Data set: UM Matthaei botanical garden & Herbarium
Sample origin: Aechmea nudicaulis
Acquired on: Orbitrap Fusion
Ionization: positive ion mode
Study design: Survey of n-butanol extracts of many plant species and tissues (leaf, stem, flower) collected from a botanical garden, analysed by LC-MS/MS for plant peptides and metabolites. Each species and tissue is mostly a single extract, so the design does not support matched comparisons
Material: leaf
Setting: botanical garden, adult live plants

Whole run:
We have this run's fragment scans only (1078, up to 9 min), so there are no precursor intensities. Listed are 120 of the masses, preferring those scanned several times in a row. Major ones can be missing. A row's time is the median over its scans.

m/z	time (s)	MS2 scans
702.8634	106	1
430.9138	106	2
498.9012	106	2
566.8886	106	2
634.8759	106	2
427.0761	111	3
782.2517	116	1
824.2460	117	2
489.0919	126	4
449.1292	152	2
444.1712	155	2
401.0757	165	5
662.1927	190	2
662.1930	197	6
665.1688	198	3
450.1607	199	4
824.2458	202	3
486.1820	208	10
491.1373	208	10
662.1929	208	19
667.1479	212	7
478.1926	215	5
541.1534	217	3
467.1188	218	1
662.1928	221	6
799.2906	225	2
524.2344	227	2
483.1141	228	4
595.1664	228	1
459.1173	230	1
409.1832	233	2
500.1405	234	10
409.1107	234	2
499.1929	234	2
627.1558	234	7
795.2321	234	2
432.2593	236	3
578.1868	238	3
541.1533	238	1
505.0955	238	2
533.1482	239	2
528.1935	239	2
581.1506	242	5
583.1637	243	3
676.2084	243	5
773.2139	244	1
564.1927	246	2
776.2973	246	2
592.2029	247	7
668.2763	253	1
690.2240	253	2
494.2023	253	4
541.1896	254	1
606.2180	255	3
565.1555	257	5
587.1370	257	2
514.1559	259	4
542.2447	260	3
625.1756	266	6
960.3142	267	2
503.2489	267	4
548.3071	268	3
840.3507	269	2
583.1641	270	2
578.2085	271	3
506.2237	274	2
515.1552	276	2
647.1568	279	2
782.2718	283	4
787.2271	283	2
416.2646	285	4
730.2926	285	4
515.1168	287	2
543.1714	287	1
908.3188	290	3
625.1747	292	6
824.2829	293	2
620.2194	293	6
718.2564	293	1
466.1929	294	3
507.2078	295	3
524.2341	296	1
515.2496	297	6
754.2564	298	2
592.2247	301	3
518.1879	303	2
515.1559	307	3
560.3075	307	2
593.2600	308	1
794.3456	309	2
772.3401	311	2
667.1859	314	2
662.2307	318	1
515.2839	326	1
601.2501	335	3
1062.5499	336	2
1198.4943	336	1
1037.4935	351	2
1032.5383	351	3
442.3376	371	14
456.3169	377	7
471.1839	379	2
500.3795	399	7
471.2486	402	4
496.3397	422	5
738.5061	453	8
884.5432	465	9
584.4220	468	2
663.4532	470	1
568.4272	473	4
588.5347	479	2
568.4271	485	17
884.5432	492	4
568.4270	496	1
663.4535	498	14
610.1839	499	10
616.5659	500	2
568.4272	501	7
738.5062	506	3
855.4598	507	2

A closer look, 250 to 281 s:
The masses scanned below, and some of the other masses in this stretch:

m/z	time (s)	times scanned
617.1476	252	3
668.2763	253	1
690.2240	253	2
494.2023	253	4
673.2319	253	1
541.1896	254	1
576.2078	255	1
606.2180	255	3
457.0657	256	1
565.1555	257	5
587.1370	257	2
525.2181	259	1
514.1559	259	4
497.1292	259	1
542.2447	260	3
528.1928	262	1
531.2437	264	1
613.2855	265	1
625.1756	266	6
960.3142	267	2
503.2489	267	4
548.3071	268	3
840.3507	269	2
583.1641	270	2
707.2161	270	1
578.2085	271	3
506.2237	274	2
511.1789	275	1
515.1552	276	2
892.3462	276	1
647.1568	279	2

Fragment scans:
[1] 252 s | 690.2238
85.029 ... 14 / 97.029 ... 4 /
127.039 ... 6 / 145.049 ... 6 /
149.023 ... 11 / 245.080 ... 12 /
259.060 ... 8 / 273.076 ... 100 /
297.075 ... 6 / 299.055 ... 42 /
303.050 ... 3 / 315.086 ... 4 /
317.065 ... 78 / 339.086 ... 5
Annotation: Ion C29H40NO18+, likely [M+NH4]+ of C29H36O18; structure open. Confidence 0.97.
Peak assignments: 85.029: C4H5O2+; 127.039: C6H7O3+; 145.049: C6H9O4+; 149.023: C8H5O3+; 245.080: C14H13O4+; 259.060: C14H11O5+; 273.076: C15H13O5+; 297.075: C17H13O5+; 299.055: C16H11O6+; 315.086: C17H15O6+; 317.065: C16H13O7+; 339.086: C19H15O6+

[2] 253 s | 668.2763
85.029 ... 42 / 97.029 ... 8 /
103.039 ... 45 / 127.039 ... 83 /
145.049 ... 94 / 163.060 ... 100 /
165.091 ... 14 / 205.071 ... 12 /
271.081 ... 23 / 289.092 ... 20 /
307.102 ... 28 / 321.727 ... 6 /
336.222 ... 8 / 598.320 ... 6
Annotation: Ion C28H46NO17+, likely [M+NH4]+ of C28H42O17; structure open. Confidence 0.95.
Peak assignments: 85.029: C4H5O2+; 97.029: C5H5O2+; 103.039: C4H7O3+; 127.039: C6H7O3+; 145.049: C6H9O4+; 163.060: C6H11O5+; 165.091: C10H13O2+; 205.071: C8H13O6+; 271.081: C12H15O7+; 289.092: C12H17O8+; 307.102: C12H19O9+

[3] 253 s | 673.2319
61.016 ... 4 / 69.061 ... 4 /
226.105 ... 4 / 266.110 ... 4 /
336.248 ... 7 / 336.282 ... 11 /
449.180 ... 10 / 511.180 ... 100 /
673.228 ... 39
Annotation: Appears at about the same time as scan 2, and together they fit one molecule, C28H42O17, as [M+NH4]+ there and [M+Na]+ here. So this ion is probably C28H42NaO17+.
Peak assignments: 511.180: C22H32NaO12+; 673.228: precursor

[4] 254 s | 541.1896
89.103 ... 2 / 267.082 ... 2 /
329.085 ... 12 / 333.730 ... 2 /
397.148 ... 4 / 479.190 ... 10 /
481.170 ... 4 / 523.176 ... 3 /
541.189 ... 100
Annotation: Ion C23H34NaO13+, likely [M+Na]+ of C23H34O13; structure open. Confidence 0.97. Class: Saccharolipids.
Structure candidates for C23H34O13 [M+Na]+, most likely first: COc1cc(CCCO)cc(OC)c1OC1OC(COC(=O)CC(C)(O)CC(=O)O)C(O)C(O)C1O (in silico), p=0.18; none of these, p=0.82
Peak assignments: 329.085: C12H18NaO9+; 397.148: C17H26NaO9+; 479.190: C22H32NaO10+ loss of CH2O3; 481.170: C23H29O11+; 541.189: precursor

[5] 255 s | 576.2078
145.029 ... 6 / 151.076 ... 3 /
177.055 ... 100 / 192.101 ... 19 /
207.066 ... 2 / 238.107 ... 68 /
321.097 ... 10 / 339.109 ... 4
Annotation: Ion C28H34NO12+, likely [M+H]+ of C28H33NO12; structure open. Confidence 0.85.
Peak assignments: 145.029: C9H5O2+; 177.055: C10H9O3+; 192.101: C11H14NO2+; 238.107: C12H16NO4+; 321.097: C16H17O7+; 339.109: C16H19O8+

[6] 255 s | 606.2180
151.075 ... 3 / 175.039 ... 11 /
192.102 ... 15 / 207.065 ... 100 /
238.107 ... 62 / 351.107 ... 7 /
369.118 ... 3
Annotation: Ion C29H36NO13+, likely [M+H]+ of C29H35NO13; structure open. Confidence 0.98.
Peak assignments: 175.039: C10H7O3+; 192.102: C11H14NO2+; 207.065: C11H11O4+; 238.107: C12H16NO4+

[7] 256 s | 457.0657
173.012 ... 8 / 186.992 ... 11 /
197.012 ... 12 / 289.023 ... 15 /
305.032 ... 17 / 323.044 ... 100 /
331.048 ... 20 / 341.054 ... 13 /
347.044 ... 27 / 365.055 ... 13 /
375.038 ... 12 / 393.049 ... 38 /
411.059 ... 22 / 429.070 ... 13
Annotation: Reads as metal adduct ion. Confidence 0.74.

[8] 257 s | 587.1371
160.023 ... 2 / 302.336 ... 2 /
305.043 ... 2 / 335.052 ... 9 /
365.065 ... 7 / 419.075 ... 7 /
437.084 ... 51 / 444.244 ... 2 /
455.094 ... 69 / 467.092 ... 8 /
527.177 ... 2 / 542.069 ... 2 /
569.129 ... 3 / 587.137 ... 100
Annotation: Formula C26H28O14, ion [M+Na]+. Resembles Isovitexin 2''-O-arabinoside (O=c1cc(-c2ccc(O)cc2)oc2cc(O)c(C3OC(CO)C(O)C(O)C3OC3OCC(O)C(O)C3O)c(O)c12) but not peak for peak; possibly an isomer. (Flavonoids).
Peak assignments: 305.043: C16H10NaO5+; 335.052: C17H12NaO6+; 365.065: C18H14NaO7+; 419.075: C21H16NaO8+; 437.084: C21H18NaO9+; 455.094: C21H20NaO10+; 569.129: C26H26NaO13+ loss of H2O; 587.137: precursor

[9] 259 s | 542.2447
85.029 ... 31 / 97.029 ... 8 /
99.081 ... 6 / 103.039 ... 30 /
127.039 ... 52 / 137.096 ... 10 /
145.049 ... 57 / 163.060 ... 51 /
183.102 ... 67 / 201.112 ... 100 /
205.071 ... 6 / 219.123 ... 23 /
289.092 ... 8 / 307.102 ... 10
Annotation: Ion C22H40NO14+, likely [M+NH4]+ of C22H36O14; structure open. Confidence 0.99.
Peak assignments: 85.029: C4H5O2+; 97.029: C5H5O2+; 99.081: C6H11O+; 103.039: C4H7O3+; 127.039: C6H7O3+; 137.096: C9H13O+; 145.049: C6H9O4+; 163.060: C6H11O5+; 183.102: C10H15O3+; 201.112: C10H17O4+; 205.071: C8H13O6+; 219.123: C10H19O5+; 289.092: C12H17O8+; 307.102: C12H19O9+

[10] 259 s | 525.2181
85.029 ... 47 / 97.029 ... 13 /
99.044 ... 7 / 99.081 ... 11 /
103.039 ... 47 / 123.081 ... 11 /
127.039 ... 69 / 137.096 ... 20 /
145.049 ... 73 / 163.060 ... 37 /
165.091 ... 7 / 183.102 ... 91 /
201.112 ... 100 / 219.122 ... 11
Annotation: Appears at about the same time as scan 9, and together they fit one molecule, C22H36O14, as [M+NH4]+ there and [M+H]+ here. So this ion is probably C22H37O14+.
Peak assignments: 85.029: C4H5O2+; 97.029: C5H5O2+; 99.044: C5H7O2+; 99.081: C6H11O+; 103.039: C4H7O3+; 123.081: C8H11O+; 127.039: C6H7O3+; 137.096: C9H13O+; 145.049: C6H9O4+; 163.060: C6H11O5+; 165.091: C10H13O2+; 183.102: C10H15O3+; 201.112: C10H17O4+; 219.122: C10H19O5+

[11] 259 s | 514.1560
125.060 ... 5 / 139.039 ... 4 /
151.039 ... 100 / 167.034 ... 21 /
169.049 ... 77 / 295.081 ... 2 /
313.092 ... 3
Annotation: Ion C22H28NO13+, likely [M+NH4]+ of C22H24O13; structure open. Confidence 0.99. Class: Tannins.
Structure candidates for C22H24O13 [M+NH4]+, most likely first: COc1cc(C(=O)Oc2cc(OC3OC(CO)C(O)C(O)C3O)cc(O)c2CC(=O)O)ccc1O, p=0.12; none of these, p=0.88
Peak assignments: 125.060: C7H9O2+; 151.039: C8H7O3+; 167.034: C8H7O4+; 169.049: C8H9O4+

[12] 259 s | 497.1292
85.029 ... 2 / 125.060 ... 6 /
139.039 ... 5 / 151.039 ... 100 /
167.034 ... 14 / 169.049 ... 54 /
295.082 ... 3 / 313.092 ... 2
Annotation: Comes out with scan 11, and together they fit one molecule, C22H24O13, as [M+NH4]+ there and [M+H]+ here. The ion is then C22H25O13+.
Peak assignments: 125.060: C7H9O2+; 139.039: C7H7O3+; 151.039: C8H7O3+; 167.034: C8H7O4+; 169.049: C8H9O4+

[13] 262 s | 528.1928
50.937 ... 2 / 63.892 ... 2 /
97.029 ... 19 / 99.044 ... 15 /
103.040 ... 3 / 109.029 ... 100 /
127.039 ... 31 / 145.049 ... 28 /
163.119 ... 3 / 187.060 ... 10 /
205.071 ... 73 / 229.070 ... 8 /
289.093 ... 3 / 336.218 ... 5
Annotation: Tentatively CC(=O)OCC1OC(OC2(COC(C)=O)OC(CO)C(O)C2O)C(OC(C)=O)C(OC(C)=O)C1O or a related isomer (C20H30O15, [M+NH4]+). Confidence 0.51. Class: Carboxylic acids and derivatives.
Structure candidates for C20H30O15 [M+NH4]+, most likely first: CC(=O)OCC1OC(OC2(COC(C)=O)OC(CO)C(O)C2O)C(OC(C)=O)C(OC(C)=O)C1O, p=0.22; CC(=O)OC1C(OC2(CO)OC(CO)C(OC(C)=O)C2OC(C)=O)OC(CO)C(O)C1OC(C)=O, p=0.05; CC(=O)OCC1OC(OC2OC(COC(C)=O)C(OC(C)=O)C(OC(C)=O)C2O)C(O)C(O)C1O, p=0.04; none of these, p=0.69
Peak assignments: 97.029: C5H5O2+; 99.044: C5H7O2+; 109.029: C6H5O2+; 127.039: C6H7O3+; 145.049: C6H9O4+; 187.060: C8H11O5+; 205.071: C8H13O6+; 229.070: C10H13O6+

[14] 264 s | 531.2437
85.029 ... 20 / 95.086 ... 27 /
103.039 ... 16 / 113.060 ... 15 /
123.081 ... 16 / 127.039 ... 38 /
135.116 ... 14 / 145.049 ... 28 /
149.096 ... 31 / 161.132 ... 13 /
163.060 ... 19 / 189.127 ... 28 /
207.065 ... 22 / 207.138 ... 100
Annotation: Ion formula C25H39O12+; adduct and structure open. Confidence 0.99.
Peak assignments: 85.029: C4H5O2+; 95.086: C7H11+; 103.039: C4H7O3+; 113.060: C6H9O2+; 123.081: C8H11O+; 127.039: C6H7O3+; 135.116: C10H15+; 145.049: C6H9O4+; 149.096: C10H13O+; 161.132: C12H17+; 163.060: C6H11O5+; 189.127: C13H17O+; 207.065: C11H11O4+; 207.138: C13H19O2+

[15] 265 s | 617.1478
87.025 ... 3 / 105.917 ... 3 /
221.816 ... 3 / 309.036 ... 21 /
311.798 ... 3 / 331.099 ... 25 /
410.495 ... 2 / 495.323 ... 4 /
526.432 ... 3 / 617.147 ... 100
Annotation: Ion formula C27H30NaO15+; adduct and structure open.

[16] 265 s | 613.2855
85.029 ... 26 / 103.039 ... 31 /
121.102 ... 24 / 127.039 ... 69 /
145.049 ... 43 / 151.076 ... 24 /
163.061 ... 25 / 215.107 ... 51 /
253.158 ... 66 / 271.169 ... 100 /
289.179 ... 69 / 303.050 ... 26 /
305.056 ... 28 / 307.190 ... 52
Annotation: Ion formula C30H45O13+; adduct and structure open. Confidence 0.98.
Peak assignments: 85.029: C4H5O2+; 103.039: C4H7O3+; 121.102: C9H13+; 127.039: C6H7O3+; 145.049: C6H9O4+; 151.076: C9H11O2+; 163.061: C6H11O5+; 215.107: C14H15O2+; 253.158: C18H21O+; 271.169: C18H23O2+; 303.050: C15H11O7+; 307.190: C18H27O4+

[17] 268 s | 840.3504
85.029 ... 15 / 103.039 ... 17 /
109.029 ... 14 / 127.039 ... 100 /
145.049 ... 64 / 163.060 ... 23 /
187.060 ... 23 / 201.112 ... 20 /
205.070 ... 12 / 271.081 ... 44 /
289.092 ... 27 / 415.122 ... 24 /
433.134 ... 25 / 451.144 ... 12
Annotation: Fragments with one fitting formula: 145.049 C6H9O4+, 127.039 C6H7O3+, 109.029 C6H5O2+, 103.039 C4H7O3+, 85.029 C4H5O2+.

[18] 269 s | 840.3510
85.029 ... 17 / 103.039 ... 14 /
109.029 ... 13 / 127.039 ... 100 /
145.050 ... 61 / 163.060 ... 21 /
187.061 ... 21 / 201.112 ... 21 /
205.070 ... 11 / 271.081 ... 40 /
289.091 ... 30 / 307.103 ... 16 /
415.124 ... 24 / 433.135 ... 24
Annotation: Fragments with one fitting formula: 163.060 C6H11O5+, 145.050 C6H9O4+, 127.039 C6H7O3+, 109.029 C6H5O2+, 103.039 C4H7O3+, 85.029 C4H5O2+. Possible markers: 163.060 (hexose oxonium).

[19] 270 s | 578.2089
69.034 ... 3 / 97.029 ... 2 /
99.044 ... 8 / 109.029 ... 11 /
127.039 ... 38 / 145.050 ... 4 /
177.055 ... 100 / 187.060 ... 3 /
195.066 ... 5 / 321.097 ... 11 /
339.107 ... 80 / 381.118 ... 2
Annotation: Tentatively COc1cc(C=CC(=O)OCC2OC(CO)(OC3OC(COC(C)=O)C(O)C(O)C3O)C(O)C2O)ccc1O or a related isomer (C24H32O15, [M+NH4]+). Confidence 0.53. Class: Cinnamic acids and derivatives.
Structure candidates for C24H32O15 [M+NH4]+, most likely first: COc1cc(C=CC(=O)OCC2OC(CO)(OC3OC(COC(C)=O)C(O)C(O)C3O)C(O)C2O)ccc1O, p=0.23; none of these, p=0.77
Peak assignments: 99.044: C5H7O2+; 109.029: C6H5O2+; 127.039: C6H7O3+; 145.050: C6H9O4+; 177.055: C10H9O3+; 195.066: C10H11O4+; 321.097: C16H17O7+; 339.107: C16H19O8+

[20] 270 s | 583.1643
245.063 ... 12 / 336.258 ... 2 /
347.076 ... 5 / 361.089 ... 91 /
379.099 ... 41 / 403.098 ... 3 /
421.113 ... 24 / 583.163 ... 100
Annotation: Comes out with scan 19, and the two masses fit one molecule, C24H32O15, as [M+NH4]+ there and [M+Na]+ here. Without that clue: Tentatively COc1cc(C=CC(=O)OC2C(O)C(CO)OC2(CO)OC2OC(COC(C)=O)C(O)C(O)C2O)ccc1O or a related isomer (C24H32O15, [M+Na]+). Confidence 0.51. Class: Cinnamic acids and derivatives.
Structure candidates for C24H32O15 [M+Na]+, most likely first: COc1cc(C=CC(=O)OC2C(O)C(CO)OC2(CO)OC2OC(COC(C)=O)C(O)C(O)C2O)ccc1O, p=0.18; COc1cc(C=CC(=O)OCC2OC(CO)(OC3OC(COC(C)=O)C(O)C(O)C3O)C(O)C2O)ccc1O, p=0.09; COc1cc(C=CC(=O)OC2C(O)C(CO)OC2(CO)OC2OC(CO)C(O)C(O)C2OC(C)=O)ccc1O (in silico), p=0.06; none of these, p=0.67
Peak assignments: 245.063: C8H14NaO7+; 347.076: C17H15O8+; 361.089: C16H18NaO8+; 379.099: C16H20NaO9+; 421.113: C20H21O10+; 583.163: precursor

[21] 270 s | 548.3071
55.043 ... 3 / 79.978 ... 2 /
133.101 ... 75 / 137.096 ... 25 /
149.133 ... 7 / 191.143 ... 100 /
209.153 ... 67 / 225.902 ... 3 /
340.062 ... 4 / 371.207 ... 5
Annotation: Ion C26H46NO11+, likely [M+NH4]+ of C26H42O11; structure open. Confidence 0.99. Class: Fatty Acyls.
Peak assignments: 133.101: C10H13+; 137.096: C9H13O+; 149.133: C11H17+; 191.143: C13H19O+; 209.153: C13H21O2+; 371.207: C19H31O7+

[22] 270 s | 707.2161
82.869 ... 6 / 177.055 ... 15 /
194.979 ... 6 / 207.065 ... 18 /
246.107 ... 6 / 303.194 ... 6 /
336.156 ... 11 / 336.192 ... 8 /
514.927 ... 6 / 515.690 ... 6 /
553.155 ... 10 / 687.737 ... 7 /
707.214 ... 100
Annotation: Best ion formula, uncertain: C31H40NaO17+. Confidence 0.75.
Peak assignments: 177.055: C10H9O3+; 207.065: C11H11O4+; 336.156: C18H24O6+•; 553.155: C25H29O14+; 707.214: precursor

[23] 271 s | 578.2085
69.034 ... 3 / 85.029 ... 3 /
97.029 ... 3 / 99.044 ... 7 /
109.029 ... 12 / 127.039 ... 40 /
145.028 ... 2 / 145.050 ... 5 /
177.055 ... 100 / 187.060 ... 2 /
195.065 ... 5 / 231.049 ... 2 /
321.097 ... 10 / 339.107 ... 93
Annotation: Tentatively COc1cc(C=CC(=O)OCC2OC(CO)(OC3OC(COC(C)=O)C(O)C(O)C3O)C(O)C2O)ccc1O or a related isomer (C24H32O15, [M+NH4]+). Confidence 0.53. Class: Cinnamic acids and derivatives.
Structure candidates for C24H32O15 [M+NH4]+, most likely first: COc1cc(C=CC(=O)OCC2OC(CO)(OC3OC(COC(C)=O)C(O)C(O)C3O)C(O)C2O)ccc1O, p=0.23; none of these, p=0.77
Peak assignments: 99.044: C5H7O2+; 109.029: C6H5O2+; 127.039: C6H7O3+; 145.050: C6H9O4+; 177.055: C10H9O3+; 195.065: C10H11O4+; 321.097: C16H17O7+; 339.107: C16H19O8+

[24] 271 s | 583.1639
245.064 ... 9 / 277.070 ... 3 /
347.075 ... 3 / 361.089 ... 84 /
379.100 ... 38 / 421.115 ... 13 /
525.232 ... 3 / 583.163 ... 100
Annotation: Comes out with scan 19, and the two masses fit one molecule, C24H32O15, as [M+NH4]+ there and [M+Na]+ here. From this scan alone: Tentatively COc1cc(C=CC(=O)OC2C(O)C(CO)OC2(CO)OC2OC(COC(C)=O)C(O)C(O)C2O)ccc1O or a related isomer (C24H32O15, [M+Na]+). Confidence 0.52. Class: Cinnamic acids and derivatives.
Structure candidates for C24H32O15 [M+Na]+, most likely first: COc1cc(C=CC(=O)OC2C(O)C(CO)OC2(CO)OC2OC(COC(C)=O)C(O)C(O)C2O)ccc1O, p=0.18; COc1cc(C=CC(=O)OCC2OC(CO)(OC3OC(COC(C)=O)C(O)C(O)C3O)C(O)C2O)ccc1O, p=0.09; COc1cc(C=CC(=O)OC2C(O)C(CO)OC2(CO)OC2OC(CO)C(O)C(O)C2OC(C)=O)ccc1O (in silico), p=0.06; none of these, p=0.67
Peak assignments: 245.064: C8H14NaO7+; 361.089: C16H18NaO8+; 379.100: C16H20NaO9+; 421.115: C20H21O10+; 583.163: precursor

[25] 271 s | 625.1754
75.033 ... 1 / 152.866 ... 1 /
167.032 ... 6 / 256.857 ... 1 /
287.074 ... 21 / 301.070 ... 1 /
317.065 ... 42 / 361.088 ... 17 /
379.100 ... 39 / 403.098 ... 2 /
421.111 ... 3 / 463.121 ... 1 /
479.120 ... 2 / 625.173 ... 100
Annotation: Ion C26H34NaO16+, likely [M+Na]+ of C26H34O16; structure open. Confidence 0.92. Class: Cinnamic acids and derivatives.
Peak assignments: 167.032: C6H8NaO4+; 287.074: C10H16NaO8+; 317.065: C16H13O7+; 379.100: C16H20NaO9+; 421.111: C18H22NaO10+; 479.120: C22H23O12+; 625.173: precursor

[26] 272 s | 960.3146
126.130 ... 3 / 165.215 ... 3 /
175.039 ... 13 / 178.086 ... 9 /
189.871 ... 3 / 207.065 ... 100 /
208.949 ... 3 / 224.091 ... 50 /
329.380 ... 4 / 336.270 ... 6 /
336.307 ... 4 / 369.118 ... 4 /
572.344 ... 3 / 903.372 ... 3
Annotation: Best ion formula, uncertain: C45H54NO22+. Confidence 0.61.
Peak assignments: 175.039: C10H7O3+; 178.086: C10H12NO2+; 207.065: C11H11O4+; 224.091: C11H14NO4+; 336.270: C24H34N+; 369.118: C17H21O9+

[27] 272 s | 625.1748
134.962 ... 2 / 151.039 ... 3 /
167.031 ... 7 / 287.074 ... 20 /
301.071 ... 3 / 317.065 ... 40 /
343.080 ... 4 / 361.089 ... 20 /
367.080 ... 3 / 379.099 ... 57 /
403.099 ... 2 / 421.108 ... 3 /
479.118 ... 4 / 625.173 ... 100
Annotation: Ion C26H34NaO16+, likely [M+Na]+ of C26H34O16; structure open. Confidence 0.91. Class: Cinnamic acids and derivatives.
Peak assignments: 151.039: C8H7O3+; 167.031: C6H8NaO4+; 287.074: C10H16NaO8+; 301.071: C16H13O6+; 317.065: C16H13O7+; 361.089: C16H18NaO8+; 367.080: C18H16NaO7+; 379.099: C16H20NaO9+; 479.118: C22H23O12+; 625.173: precursor

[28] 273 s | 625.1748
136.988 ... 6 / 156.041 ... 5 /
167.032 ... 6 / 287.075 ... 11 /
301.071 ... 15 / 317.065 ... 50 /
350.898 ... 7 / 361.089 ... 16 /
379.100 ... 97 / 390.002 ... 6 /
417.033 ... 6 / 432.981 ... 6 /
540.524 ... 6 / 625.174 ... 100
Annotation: Ion C26H34NaO16+, likely [M+Na]+ of C26H34O16; structure open. Confidence 0.90. Class: Cinnamic acids and derivatives.
Peak assignments: 167.032: C6H8NaO4+; 301.071: C16H13O6+; 317.065: C16H13O7+; 379.100: C16H20NaO9+; 625.174: precursor

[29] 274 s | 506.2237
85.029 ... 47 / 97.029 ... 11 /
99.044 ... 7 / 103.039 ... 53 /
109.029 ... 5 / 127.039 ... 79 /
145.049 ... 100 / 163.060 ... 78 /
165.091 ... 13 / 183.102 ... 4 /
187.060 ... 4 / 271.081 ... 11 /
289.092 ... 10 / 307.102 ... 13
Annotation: Ion C22H36NO12+, likely [M+NH4]+ of C22H32O12; structure open. Confidence 0.99. Class: Saccharolipids.
Peak assignments: 85.029: C4H5O2+; 97.029: C5H5O2+; 99.044: C5H7O2+; 103.039: C4H7O3+; 109.029: C6H5O2+; 127.039: C6H7O3+; 145.049: C6H9O4+; 163.060: C6H11O5+; 165.091: C10H13O2+; 187.060: C8H11O5+; 271.081: C12H15O7+; 289.092: C12H17O8+; 307.102: C12H19O9+

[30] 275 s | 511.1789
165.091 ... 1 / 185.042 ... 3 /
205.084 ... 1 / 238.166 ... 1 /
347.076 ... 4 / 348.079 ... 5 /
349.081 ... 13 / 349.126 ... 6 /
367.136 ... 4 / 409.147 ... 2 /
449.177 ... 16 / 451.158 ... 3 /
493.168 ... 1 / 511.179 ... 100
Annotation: Comes out with scan 29, and together they fit one molecule, C22H32O12, as [M+NH4]+ there and [M+Na]+ here. The ion is then C22H32NaO12+.
Peak assignments: 165.091: C10H13O2+; 185.042: C6H10NaO5+; 205.084: C10H14NaO3+; 349.126: C16H22NaO7+; 367.136: C16H24NaO8+; 409.147: C18H26NaO9+; 449.177: C21H30NaO9+ loss of CH2O3; 451.158: C20H28NaO10+ loss of C2H4O2; 493.168: C22H30NaO11+ loss of H2O; 511.179: precursor

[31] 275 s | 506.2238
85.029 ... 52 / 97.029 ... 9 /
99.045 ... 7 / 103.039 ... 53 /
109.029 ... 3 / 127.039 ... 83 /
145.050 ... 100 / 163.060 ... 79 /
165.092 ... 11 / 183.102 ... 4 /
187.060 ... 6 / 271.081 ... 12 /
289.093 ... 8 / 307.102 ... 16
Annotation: Ion C22H36NO12+, likely [M+NH4]+ of C22H32O12; structure open. Confidence 0.99. Class: Saccharolipids.
Peak assignments: 85.029: C4H5O2+; 97.029: C5H5O2+; 99.045: C5H7O2+; 103.039: C4H7O3+; 127.039: C6H7O3+; 145.050: C6H9O4+; 163.060: C6H11O5+; 165.092: C10H13O2+; 187.060: C8H11O5+; 271.081: C12H15O7+; 289.093: C12H17O8+; 307.102: C12H19O9+

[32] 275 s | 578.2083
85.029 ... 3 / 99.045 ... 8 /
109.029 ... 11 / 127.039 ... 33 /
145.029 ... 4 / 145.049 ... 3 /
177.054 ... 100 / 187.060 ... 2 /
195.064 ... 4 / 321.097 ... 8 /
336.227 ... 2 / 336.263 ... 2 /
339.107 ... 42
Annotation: Tentatively COc1cc(C=CC(=O)OCC2OC(CO)(OC3OC(COC(C)=O)C(O)C(O)C3O)C(O)C2O)ccc1O or a related isomer (C24H32O15, [M+NH4]+). Confidence 0.53. Class: Cinnamic acids and derivatives.
Structure candidates for C24H32O15 [M+NH4]+, most likely first: COc1cc(C=CC(=O)OCC2OC(CO)(OC3OC(COC(C)=O)C(O)C(O)C3O)C(O)C2O)ccc1O, p=0.23; none of these, p=0.77
Peak assignments: 99.045: C5H7O2+; 109.029: C6H5O2+; 127.039: C6H7O3+; 177.054: C10H9O3+; 195.064: C10H11O4+; 321.097: C16H17O7+; 339.107: C16H19O8+

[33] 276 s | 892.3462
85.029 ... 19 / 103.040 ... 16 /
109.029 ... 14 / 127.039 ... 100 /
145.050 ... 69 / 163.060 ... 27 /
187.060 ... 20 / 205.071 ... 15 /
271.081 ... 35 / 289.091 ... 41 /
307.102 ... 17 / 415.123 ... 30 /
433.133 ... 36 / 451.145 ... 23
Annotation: Fragments with one fitting formula: 145.050 C6H9O4+, 127.039 C6H7O3+, 109.029 C6H5O2+, 103.040 C4H7O3+, 85.029 C4H5O2+.

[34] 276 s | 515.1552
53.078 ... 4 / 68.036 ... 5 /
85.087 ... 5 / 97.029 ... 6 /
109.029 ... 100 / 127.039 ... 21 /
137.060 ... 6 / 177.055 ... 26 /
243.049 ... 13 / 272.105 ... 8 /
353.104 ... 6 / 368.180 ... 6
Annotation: Best ion formula, uncertain: C26H27O11+. Another ion of the same compound would help confirm this. Confidence 0.54.
Peak assignments: 97.029: C5H5O2+; 109.029: C6H5O2+; 127.039: C6H7O3+; 137.060: C8H9O2+; 177.055: C10H9O3+

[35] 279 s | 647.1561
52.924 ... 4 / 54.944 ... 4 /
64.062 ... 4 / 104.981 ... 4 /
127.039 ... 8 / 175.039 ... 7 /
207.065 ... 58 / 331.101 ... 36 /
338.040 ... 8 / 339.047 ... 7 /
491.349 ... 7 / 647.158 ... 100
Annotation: Ion C28H32NaO16+, likely [M+Na]+ of C28H32O16; structure open. Confidence 0.78. Class: Flavonoids.
Structure candidates for C28H32O16 [M+Na]+, most likely first: Isorhamnetin 3-O-neohesperidoside, COc1cc(-c2oc3cc(O)cc(O)c3c(=O)c2OC2OC(CO)C(O)C(O)C2OC2OC(C)C(O)C(O)C2O)ccc1O, p=0.07; isorhamnetin-3-O-rutinoside, COc1cc(-c2oc3cc(O)cc(O)c3c(=O)c2OC2OC(COC3OC(C)C(O)C(O)C3O)C(O)C(O)C2O)ccc1O, p=0.06; COc1cc(-c2oc3cc(O)cc(O)c3c(=O)c2OCC2OC(OC3OC(C)C(O)C(O)C3O)C(O)C(O)C2O)ccc1O, p=0.05; none of these, p=0.82
Peak assignments: 104.981: C2HO5+; 127.039: C6H7O3+; 175.039: C10H7O3+; 207.065: C11H11O4+; 331.101: C12H20NaO9+; 338.040: C16H11NaO7+•; 339.047: C16H12NaO7+; 647.158: precursor

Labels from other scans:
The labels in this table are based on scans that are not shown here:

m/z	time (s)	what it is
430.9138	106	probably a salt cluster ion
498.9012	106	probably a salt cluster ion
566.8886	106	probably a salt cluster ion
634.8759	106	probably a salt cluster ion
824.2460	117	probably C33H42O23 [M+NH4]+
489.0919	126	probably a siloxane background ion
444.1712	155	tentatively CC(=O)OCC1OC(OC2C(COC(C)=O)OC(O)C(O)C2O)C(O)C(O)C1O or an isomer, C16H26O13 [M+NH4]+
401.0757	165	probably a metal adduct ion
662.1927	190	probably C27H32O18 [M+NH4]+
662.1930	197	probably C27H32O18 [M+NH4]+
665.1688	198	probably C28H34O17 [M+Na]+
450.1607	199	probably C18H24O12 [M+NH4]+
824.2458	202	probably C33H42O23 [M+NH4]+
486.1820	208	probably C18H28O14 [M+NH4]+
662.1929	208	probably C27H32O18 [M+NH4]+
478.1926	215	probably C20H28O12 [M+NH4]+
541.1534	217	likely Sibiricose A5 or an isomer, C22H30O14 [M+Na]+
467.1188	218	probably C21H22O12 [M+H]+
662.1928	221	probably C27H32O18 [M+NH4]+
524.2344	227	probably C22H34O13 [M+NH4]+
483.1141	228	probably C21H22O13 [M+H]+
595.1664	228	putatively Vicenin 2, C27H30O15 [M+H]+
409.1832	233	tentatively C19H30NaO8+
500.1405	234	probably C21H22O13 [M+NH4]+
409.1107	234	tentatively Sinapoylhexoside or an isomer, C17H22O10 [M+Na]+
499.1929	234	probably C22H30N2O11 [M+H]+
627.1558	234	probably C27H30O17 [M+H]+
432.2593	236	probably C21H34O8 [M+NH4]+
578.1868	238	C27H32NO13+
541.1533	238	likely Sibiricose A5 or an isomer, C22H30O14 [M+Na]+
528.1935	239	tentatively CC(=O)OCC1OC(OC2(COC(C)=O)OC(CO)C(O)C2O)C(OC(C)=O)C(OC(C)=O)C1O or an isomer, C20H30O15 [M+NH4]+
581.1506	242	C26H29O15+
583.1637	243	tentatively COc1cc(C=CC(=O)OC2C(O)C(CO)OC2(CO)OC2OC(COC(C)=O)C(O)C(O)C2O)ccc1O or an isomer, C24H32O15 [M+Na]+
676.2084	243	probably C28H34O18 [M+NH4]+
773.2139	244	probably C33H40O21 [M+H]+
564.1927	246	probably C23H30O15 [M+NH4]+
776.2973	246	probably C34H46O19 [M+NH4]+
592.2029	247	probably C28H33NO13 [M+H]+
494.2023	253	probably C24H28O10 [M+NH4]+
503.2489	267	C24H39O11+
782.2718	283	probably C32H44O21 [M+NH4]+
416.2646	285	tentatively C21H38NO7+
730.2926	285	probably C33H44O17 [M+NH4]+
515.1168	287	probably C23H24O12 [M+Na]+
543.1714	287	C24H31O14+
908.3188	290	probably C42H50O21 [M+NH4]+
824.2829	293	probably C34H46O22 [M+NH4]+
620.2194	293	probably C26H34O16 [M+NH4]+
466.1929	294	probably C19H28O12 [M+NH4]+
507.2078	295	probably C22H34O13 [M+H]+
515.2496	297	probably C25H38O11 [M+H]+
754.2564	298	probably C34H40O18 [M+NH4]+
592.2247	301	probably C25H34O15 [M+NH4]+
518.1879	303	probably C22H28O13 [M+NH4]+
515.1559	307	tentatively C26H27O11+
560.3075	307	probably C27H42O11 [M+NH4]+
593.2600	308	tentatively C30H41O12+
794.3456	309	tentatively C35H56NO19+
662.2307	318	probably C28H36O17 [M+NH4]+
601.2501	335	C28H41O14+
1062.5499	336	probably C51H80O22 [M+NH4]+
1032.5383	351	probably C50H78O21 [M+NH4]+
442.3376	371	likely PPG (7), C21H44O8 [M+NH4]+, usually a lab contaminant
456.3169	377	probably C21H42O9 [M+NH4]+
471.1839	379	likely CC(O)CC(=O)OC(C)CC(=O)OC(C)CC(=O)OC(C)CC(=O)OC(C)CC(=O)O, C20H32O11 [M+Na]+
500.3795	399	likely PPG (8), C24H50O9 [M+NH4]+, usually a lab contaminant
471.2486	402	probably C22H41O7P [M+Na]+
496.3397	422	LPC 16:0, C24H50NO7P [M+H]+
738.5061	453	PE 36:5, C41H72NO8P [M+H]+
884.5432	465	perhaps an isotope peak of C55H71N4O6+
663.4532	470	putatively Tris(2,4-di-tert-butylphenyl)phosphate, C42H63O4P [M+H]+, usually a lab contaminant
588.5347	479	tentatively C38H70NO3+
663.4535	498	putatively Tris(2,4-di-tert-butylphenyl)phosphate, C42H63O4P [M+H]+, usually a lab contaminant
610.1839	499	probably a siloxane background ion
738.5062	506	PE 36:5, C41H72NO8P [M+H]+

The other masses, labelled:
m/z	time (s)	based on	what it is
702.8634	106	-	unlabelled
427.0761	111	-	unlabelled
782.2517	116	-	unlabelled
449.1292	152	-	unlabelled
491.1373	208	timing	probably [M+Na]+ of the molecule that gives 486.1820 (C18H28O14)
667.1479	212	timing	probably [M+Na]+ of the molecule that gives 662.1929 (C27H32O18)
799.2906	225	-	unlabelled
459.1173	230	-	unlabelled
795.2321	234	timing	probably [2M+Na]+ of the molecule that gives 409.1107 (tentatively Sinapoylhexoside or an isomer)
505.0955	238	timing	probably [M+Na]+ of the molecule that gives 500.1405 (C21H22O13)
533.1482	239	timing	probably [M+Na]+ of the molecule that gives 528.1935 (C20H30O15)
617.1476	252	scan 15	probably C27H30NaO15+
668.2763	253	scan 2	probably C28H42O17 [M+NH4]+
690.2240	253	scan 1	probably C29H36O18 [M+NH4]+
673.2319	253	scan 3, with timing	probably [M+Na]+ of the molecule that gives 668.2763 (C28H42O17)
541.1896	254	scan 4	probably C23H34O13 [M+Na]+
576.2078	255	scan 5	probably C28H33NO12 [M+H]+
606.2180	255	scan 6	probably C29H35NO13 [M+H]+
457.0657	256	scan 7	probably a metal adduct ion
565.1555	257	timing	probably [M+H]+ of the molecule that gives 587.1370 (tentatively Isovitexin 2''-O-arabinoside or an isomer)
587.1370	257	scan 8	tentatively Isovitexin 2''-O-arabinoside or an isomer, C26H28O14 [M+Na]+
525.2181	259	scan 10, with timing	probably [M+H]+ of the molecule that gives 542.2447 (C22H36O14)
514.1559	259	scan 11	probably C22H24O13 [M+NH4]+
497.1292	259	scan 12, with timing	probably [M+H]+ of the molecule that gives 514.1559 (C22H24O13)
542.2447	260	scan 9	probably C22H36O14 [M+NH4]+
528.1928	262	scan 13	tentatively CC(=O)OCC1OC(OC2(COC(C)=O)OC(CO)C(O)C2O)C(OC(C)=O)C(OC(C)=O)C1O or an isomer, C20H30O15 [M+NH4]+
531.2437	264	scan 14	C25H39O12+
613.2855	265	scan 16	C30H45O13+
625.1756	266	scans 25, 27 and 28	probably C26H34O16 [M+Na]+
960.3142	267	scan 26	tentatively C45H54NO22+
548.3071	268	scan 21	probably C26H42O11 [M+NH4]+
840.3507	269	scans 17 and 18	unlabelled
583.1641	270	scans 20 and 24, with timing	tentatively COc1cc(C=CC(=O)OC2C(O)C(CO)OC2(CO)OC2OC(COC(C)=O)C(O)C(O)C2O)ccc1O or an isomer, C24H32O15 [M+Na]+, though it may just be [M+Na]+ of the molecule that gives 578.2085 (C24H32O15)
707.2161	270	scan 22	tentatively C31H40NaO17+
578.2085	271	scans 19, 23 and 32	tentatively COc1cc(C=CC(=O)OCC2OC(CO)(OC3OC(COC(C)=O)C(O)C(O)C3O)C(O)C2O)ccc1O or an isomer, C24H32O15 [M+NH4]+
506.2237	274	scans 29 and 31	probably C22H32O12 [M+NH4]+
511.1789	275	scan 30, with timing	probably [M+Na]+ of the molecule that gives 506.2237 (C22H32O12)
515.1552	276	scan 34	tentatively C26H27O11+
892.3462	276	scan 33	unlabelled
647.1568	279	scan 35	probably C28H32O16 [M+Na]+
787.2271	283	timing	probably [M+Na]+ of the molecule that gives 782.2718 (C32H44O21)
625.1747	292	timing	probably [M+Na]+ of the molecule that gives 620.2194 (C26H34O16)
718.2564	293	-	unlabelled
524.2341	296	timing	probably [M+NH4]+ of the molecule that gives 507.2078 (C22H34O13)
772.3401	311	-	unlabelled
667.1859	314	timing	probably [M+Na]+ of the molecule that gives 662.2307 (C28H36O17)
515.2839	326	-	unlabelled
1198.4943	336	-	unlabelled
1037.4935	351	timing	probably [M+Na]+ of the molecule that gives 1032.5383 (C50H78O21)
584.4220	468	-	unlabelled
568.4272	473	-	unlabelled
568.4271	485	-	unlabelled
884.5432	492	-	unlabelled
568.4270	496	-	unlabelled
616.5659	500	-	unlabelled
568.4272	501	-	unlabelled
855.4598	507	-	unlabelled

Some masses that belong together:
- At 208 s, 2 masses probably come from one molecule, C18H28O14: 486.1820 [M+NH4]+ and 491.1373 [M+Na]+.
- At 208 s, 2 masses probably come from one molecule, C27H32O18: 662.1929 [M+NH4]+ and 667.1479 [M+Na]+.
- At 234 s, 2 masses probably come from one molecule, C21H22O13: 500.1405 [M+NH4]+ and 505.0955 [M+Na]+.
- At 234 s, 2 masses probably come from one molecule, tentatively Sinapoylhexoside or an isomer (C17H22O10): 409.1107 [M+Na]+ and 795.2321 [2M+Na]+.
- At 239 s, 2 masses probably come from one molecule, tentatively CC(=O)OCC1OC(OC2(COC(C)=O)OC(CO)C(O)C2O)C(OC(C)=O)C(OC(C)=O)C1O or an isomer (C20H30O15): 528.1935 [M+NH4]+ and 533.1482 [M+Na]+.
- At 253 s, 2 masses probably come from one molecule, C28H42O17: 668.2763 [M+NH4]+ and 673.2319 [M+Na]+.
- At 257 s, 2 masses probably come from one molecule, tentatively Isovitexin 2''-O-arabinoside or an isomer (C26H28O14): 587.1370 [M+Na]+ and 565.1555 [M+H]+.
- At 259 s, 2 masses probably come from one molecule, C22H24O13: 514.1559 [M+NH4]+ and 497.1292 [M+H]+.
- At 260 s, 2 masses probably come from one molecule, C22H36O14: 542.2447 [M+NH4]+ and 525.2181 [M+H]+.
- At 274 s, 2 masses probably come from one molecule, C22H32O12: 506.2237 [M+NH4]+ and 511.1789 [M+Na]+.
- At 283 s, 2 masses probably come from one molecule, C32H44O21: 782.2718 [M+NH4]+ and 787.2271 [M+Na]+.
- At 293 s, 2 masses probably come from one molecule, C26H34O16: 620.2194 [M+NH4]+ and 625.1747 [M+Na]+.
- At 295 s, 2 masses probably come from one molecule, C22H34O13: 507.2078 [M+H]+ and 524.2341 [M+NH4]+.
- At 318 s, 2 masses probably come from one molecule, C28H36O17: 662.2307 [M+NH4]+ and 667.1859 [M+Na]+.
- At 351 s, 2 masses probably come from one molecule, C50H78O21: 1032.5383 [M+NH4]+ and 1037.4935 [M+Na]+.